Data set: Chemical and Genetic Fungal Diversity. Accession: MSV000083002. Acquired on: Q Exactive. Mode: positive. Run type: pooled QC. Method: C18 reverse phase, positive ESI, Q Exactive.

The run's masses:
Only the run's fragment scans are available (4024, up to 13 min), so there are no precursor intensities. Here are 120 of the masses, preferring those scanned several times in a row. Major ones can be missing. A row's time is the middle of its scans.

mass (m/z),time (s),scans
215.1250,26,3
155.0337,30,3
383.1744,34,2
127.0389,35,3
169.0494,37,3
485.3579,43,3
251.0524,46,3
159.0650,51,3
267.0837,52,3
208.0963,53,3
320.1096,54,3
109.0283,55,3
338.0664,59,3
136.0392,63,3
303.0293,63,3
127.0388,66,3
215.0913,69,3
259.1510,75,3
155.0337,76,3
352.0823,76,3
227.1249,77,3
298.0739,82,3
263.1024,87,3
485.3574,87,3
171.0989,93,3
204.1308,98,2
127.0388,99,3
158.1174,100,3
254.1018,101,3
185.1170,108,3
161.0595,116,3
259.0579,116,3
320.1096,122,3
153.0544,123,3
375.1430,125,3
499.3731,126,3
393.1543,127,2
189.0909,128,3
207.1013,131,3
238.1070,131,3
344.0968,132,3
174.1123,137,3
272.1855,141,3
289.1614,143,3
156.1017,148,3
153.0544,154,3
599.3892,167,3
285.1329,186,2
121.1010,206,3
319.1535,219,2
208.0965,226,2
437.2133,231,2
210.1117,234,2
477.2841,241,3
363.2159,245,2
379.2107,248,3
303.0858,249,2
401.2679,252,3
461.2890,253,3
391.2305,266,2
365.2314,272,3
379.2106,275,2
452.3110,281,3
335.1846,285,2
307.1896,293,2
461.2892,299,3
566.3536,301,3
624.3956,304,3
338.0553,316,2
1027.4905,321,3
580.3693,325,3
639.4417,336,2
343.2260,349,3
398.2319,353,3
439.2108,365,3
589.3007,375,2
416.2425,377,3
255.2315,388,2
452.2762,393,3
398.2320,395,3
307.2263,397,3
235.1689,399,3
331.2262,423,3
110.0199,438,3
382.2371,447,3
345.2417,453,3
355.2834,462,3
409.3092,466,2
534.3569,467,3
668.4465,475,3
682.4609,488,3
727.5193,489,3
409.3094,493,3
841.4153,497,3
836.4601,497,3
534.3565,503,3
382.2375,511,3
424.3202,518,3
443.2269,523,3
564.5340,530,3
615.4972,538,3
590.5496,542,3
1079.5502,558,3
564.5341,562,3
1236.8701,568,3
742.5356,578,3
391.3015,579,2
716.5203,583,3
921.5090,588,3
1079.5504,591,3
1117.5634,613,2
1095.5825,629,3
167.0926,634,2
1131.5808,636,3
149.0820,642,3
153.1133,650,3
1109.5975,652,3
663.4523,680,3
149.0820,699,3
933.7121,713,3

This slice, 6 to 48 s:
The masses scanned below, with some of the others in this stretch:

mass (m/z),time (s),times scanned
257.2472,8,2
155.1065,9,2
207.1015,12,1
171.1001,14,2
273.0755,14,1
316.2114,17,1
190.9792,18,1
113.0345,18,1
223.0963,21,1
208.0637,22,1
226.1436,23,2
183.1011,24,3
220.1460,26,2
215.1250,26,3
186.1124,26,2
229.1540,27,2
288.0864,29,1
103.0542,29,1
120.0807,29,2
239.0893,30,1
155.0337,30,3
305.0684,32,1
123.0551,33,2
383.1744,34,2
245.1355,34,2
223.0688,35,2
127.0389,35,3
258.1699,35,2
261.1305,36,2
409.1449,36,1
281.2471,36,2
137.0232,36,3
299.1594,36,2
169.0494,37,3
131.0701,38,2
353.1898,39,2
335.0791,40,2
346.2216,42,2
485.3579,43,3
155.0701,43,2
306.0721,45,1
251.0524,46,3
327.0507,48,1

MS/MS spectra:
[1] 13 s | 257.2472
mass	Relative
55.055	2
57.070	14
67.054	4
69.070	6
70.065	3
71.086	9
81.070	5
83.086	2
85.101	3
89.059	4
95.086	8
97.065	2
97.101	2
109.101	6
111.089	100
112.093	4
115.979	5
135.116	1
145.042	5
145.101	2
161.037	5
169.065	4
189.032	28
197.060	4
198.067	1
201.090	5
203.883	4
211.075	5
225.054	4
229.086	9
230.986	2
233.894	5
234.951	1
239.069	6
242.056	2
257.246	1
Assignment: Fragment formulas: 71.086 C5H11+, 57.070 C4H9+. Tentative composition C16H33O2+. Much of the strong signal is not assigned to this ion.

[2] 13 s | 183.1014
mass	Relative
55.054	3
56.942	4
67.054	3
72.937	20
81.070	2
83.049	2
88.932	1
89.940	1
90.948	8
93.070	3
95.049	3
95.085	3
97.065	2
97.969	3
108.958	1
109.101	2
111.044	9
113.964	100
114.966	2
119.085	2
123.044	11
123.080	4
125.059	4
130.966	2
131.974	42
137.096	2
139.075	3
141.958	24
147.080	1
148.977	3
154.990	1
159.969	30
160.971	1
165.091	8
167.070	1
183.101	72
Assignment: Reads as inorganic or metal-containing ion.

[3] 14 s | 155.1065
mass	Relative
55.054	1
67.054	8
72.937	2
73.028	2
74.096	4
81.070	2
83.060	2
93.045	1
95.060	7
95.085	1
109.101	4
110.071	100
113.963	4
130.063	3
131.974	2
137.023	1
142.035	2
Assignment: Tentative composition C9H15O2+. A better scan would help confirm this. Much of the strong signal is not assigned to this ion.

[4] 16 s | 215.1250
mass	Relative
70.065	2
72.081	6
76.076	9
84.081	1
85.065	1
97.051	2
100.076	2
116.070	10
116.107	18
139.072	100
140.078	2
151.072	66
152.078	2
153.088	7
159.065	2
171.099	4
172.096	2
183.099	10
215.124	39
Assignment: Fragments: 183.099 C6H11N6O+, 76.076 C3H10NO+, 72.081 C4H10N+. Tentatively 2-N,4-N-bis(methoxymethyl)-1,3,5-triazine-2,4,6-triamine, COCNc1nc(N)nc(NCOC)n1 (C7H14N6O2, [M+H]+). Likely class: Triazines.
Ranked candidates for C7H14N6O2 [M+H]+:
2-N,4-N-bis(methoxymethyl)-1,3,5-triazine-2,4,6-triamine, COCNc1nc(N)nc(NCOC)n1, p=0.67
2-N,2-N-bis(methoxymethyl)-1,3,5-triazine-2,4,6-triamine, COCN(COC)c1nc(N)nc(N)n1, p=0.10
none of these, p=0.23

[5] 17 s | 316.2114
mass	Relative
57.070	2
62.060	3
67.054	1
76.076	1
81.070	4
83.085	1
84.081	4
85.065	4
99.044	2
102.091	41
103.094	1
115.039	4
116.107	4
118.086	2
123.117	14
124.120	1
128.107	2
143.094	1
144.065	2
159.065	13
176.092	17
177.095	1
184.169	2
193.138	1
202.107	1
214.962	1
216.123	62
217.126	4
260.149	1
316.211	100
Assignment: Fragments: 216.123 C10H18NO4+, 176.092 C7H14NO4+, 123.117 C9H15+, 102.091 C5H12NO+. Tentatively COC(=O)CCC(=O)OCCN1C(C)(C)CC(O)CC1(C)C (C16H29NO5, [M+H]+).
Ranked candidates for C16H29NO5 [M+H]+:
COC(=O)CCC(=O)OCCN1C(C)(C)CC(O)CC1(C)C, p=0.63
C=C(CC(=O)OC)OOCCN1C(C)(C)CC(O)CC1(C)C, p=0.06
COC(=O)CCC(=O)OCCN1C(C)(C)CCC(O)C1(C)C, p=0.03
none of these, p=0.28

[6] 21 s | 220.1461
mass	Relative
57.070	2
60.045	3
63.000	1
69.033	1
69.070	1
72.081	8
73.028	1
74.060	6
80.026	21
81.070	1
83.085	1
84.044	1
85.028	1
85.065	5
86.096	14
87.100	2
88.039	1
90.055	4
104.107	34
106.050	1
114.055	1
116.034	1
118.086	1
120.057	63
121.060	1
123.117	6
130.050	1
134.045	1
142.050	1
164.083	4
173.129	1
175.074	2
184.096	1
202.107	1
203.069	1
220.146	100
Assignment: Fragment formulas: 120.057 C5H11ClN+, 104.107 C5H14NO+, 80.026 C2H7ClN+. C11H23ClNO+; most likely C11H22ClNO as [M+H]+. No structure assigned.
Ranked candidates for C11H22ClNO [M+H]+:
CC1(C)CC(O)CC(C)(C)N1CCCl (in silico), p=0.13
none of these, p=0.87

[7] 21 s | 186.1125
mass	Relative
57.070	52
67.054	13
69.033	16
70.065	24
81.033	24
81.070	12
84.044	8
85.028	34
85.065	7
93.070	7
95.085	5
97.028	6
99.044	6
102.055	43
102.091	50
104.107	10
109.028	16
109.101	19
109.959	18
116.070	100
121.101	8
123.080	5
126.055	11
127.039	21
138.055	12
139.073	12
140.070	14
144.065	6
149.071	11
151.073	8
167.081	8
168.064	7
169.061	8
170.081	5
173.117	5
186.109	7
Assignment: Composition C9H16NO3+; not identified further. A better scan would help confirm this.

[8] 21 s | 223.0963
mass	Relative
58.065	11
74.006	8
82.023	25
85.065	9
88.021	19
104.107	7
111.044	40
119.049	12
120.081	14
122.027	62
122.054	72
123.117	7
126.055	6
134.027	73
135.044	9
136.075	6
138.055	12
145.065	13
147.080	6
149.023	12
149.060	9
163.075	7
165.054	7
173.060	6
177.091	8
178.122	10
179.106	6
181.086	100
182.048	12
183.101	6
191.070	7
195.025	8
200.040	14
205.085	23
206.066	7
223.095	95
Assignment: Neutral losses: H2O to 205.085, C2H2O to 181.086. Small ions: 120.081 C8H10N+, 111.044 C6H7O2+, 104.107 C5H14NO+, 85.065 C5H9O+, 58.065 C3H8N+.

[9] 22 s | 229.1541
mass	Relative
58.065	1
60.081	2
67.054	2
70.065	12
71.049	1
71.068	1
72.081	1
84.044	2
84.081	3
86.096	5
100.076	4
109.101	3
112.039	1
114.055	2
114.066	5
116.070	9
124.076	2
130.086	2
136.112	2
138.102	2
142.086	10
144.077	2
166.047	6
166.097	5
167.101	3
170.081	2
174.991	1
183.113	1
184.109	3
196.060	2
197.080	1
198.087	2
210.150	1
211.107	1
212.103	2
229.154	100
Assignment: C11H21N2O3+; most likely C11H20N2O3 as [M+H]+. No structure assigned. A better scan would help confirm this.

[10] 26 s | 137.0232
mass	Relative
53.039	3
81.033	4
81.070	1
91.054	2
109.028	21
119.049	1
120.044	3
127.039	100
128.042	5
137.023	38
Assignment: Composition C7H5O3+; not identified further. Much of the strong signal is not assigned to this ion.

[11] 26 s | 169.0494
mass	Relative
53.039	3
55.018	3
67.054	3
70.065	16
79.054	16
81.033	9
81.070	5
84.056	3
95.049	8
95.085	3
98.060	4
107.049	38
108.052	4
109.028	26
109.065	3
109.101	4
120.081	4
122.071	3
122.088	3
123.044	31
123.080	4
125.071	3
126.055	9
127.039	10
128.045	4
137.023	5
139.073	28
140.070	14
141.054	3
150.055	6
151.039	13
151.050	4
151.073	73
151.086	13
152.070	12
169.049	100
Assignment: Neutral losses: H2O to 151.039, C2H2O to 127.039, CH2O2 to 123.044, C2H4O2 to 109.028. Small ions: 127.039 C6H7O3+, 123.044 C7H7O2+, 109.028 C6H5O2+, 107.049 C7H7O+, 79.054 C6H7+.

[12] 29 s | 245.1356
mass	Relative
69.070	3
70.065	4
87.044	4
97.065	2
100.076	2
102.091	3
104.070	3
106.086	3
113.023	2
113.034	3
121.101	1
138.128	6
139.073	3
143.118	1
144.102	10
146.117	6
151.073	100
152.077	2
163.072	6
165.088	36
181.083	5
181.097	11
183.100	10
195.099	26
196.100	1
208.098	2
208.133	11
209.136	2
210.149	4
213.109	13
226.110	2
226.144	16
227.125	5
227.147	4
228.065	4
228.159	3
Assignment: Tentative composition C8H17N6O3+. A better scan would help confirm this.
Ranked candidates for C8H16N6O3 [M+H]+:
COCNc1nc(NCO)nc(NCOC)n1, p=0.25
COCN(COC)c1nc(N)nc(NCO)n1, p=0.11
none of these, p=0.64

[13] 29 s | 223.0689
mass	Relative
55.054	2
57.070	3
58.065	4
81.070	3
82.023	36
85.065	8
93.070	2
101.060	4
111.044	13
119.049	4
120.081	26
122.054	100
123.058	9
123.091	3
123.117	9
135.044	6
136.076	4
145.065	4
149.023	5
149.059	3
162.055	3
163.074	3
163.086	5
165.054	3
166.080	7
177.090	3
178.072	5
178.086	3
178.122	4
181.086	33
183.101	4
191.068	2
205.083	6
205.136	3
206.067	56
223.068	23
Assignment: Composition C8H12N2NaO4+; not identified further. Another ion of the same compound would help confirm this.

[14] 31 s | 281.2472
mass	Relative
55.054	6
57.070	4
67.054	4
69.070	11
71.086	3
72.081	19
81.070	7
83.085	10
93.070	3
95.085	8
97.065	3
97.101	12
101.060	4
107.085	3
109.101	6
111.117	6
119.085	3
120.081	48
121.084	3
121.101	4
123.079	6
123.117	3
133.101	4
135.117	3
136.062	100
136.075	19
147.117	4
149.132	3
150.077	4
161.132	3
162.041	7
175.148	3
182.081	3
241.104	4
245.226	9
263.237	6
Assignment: Small ions: 97.101 C7H13+, 95.085 C7H11+, 83.085 C6H11+, 72.081 C4H10N+, 69.070 C5H9+.

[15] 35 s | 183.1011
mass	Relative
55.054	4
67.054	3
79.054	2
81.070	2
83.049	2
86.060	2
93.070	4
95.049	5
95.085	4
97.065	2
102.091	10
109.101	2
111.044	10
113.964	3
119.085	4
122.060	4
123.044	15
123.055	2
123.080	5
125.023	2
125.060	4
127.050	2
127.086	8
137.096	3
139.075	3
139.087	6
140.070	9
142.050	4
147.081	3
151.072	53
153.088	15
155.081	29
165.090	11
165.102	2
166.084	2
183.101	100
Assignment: C10H15O3+; most likely C10H14O3 as [M+H]+. No structure assigned.

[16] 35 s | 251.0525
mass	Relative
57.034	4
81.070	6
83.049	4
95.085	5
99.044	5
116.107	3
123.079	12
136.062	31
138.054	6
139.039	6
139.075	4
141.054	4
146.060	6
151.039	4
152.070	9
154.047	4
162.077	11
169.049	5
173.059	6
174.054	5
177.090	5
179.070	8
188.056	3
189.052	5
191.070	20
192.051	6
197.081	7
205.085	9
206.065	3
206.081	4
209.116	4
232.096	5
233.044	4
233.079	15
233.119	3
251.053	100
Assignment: Composition C10H12NaO6+; not identified further. A better scan would help confirm this.

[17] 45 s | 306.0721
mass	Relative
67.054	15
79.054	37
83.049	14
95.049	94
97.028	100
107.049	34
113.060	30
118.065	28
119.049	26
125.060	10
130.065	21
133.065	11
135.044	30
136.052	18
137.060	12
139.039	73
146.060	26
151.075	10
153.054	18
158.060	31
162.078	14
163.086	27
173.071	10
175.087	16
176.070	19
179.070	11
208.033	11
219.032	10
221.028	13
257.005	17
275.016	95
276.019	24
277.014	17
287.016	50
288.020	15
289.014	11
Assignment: Candidate ion formulas, none certain: C13H12N3O6+ 0.16. Small ions: 139.039 C7H7O3+, 107.049 C7H7O+, 97.028 C5H5O2+, 95.049 C6H7O+, 79.054 C6H7+.

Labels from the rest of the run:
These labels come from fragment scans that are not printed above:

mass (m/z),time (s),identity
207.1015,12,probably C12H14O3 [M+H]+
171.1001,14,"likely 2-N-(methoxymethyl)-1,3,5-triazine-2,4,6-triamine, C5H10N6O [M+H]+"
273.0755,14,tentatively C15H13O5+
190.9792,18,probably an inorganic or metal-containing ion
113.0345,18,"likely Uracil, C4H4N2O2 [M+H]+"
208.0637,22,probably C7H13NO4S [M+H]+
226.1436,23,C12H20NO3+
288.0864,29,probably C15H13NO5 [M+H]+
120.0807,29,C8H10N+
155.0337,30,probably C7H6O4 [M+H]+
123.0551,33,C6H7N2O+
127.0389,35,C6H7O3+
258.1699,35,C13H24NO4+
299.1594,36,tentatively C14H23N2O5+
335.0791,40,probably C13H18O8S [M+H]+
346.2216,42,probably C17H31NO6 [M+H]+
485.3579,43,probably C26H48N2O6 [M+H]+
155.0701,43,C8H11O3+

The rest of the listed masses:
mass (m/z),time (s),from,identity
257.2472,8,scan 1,tentatively C16H33O2+ (the spectrum may be mixed)
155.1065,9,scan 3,tentatively C9H15O2+ (the spectrum may be mixed)
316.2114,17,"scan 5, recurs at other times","tentatively COC(=O)CCC(=O)OCCN1C(C)(C)CC(O)CC1(C)C, C16H29NO5 [M+H]+, usually a lab contaminant (perhaps background, or a peak's tail)"
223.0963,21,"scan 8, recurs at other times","unknown (perhaps background, or a peak's tail)"
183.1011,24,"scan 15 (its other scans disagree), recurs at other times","probably C10H14O3 [M+H]+ (perhaps background, or a peak's tail)"
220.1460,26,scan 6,probably C11H22ClNO [M+H]+
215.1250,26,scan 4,"tentatively 2-N,4-N-bis(methoxymethyl)-1,3,5-triazine-2,4,6-triamine, C7H14N6O2 [M+H]+, usually a lab contaminant"
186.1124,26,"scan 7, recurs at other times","probably C9H16NO3+ (perhaps background, or a peak's tail)"
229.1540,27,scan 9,probably C11H20N2O3 [M+H]+
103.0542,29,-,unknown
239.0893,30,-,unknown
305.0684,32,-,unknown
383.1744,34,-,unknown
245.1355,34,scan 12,tentatively C8H17N6O3+
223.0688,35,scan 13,probably C8H12N2NaO4+
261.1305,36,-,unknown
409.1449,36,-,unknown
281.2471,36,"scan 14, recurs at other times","unknown (perhaps background, or a peak's tail)"
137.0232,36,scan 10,probably C7H5O3+ (the spectrum may be mixed)
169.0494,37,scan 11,unknown
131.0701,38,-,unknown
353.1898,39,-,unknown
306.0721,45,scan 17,unknown
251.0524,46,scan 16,probably C10H12NaO6+
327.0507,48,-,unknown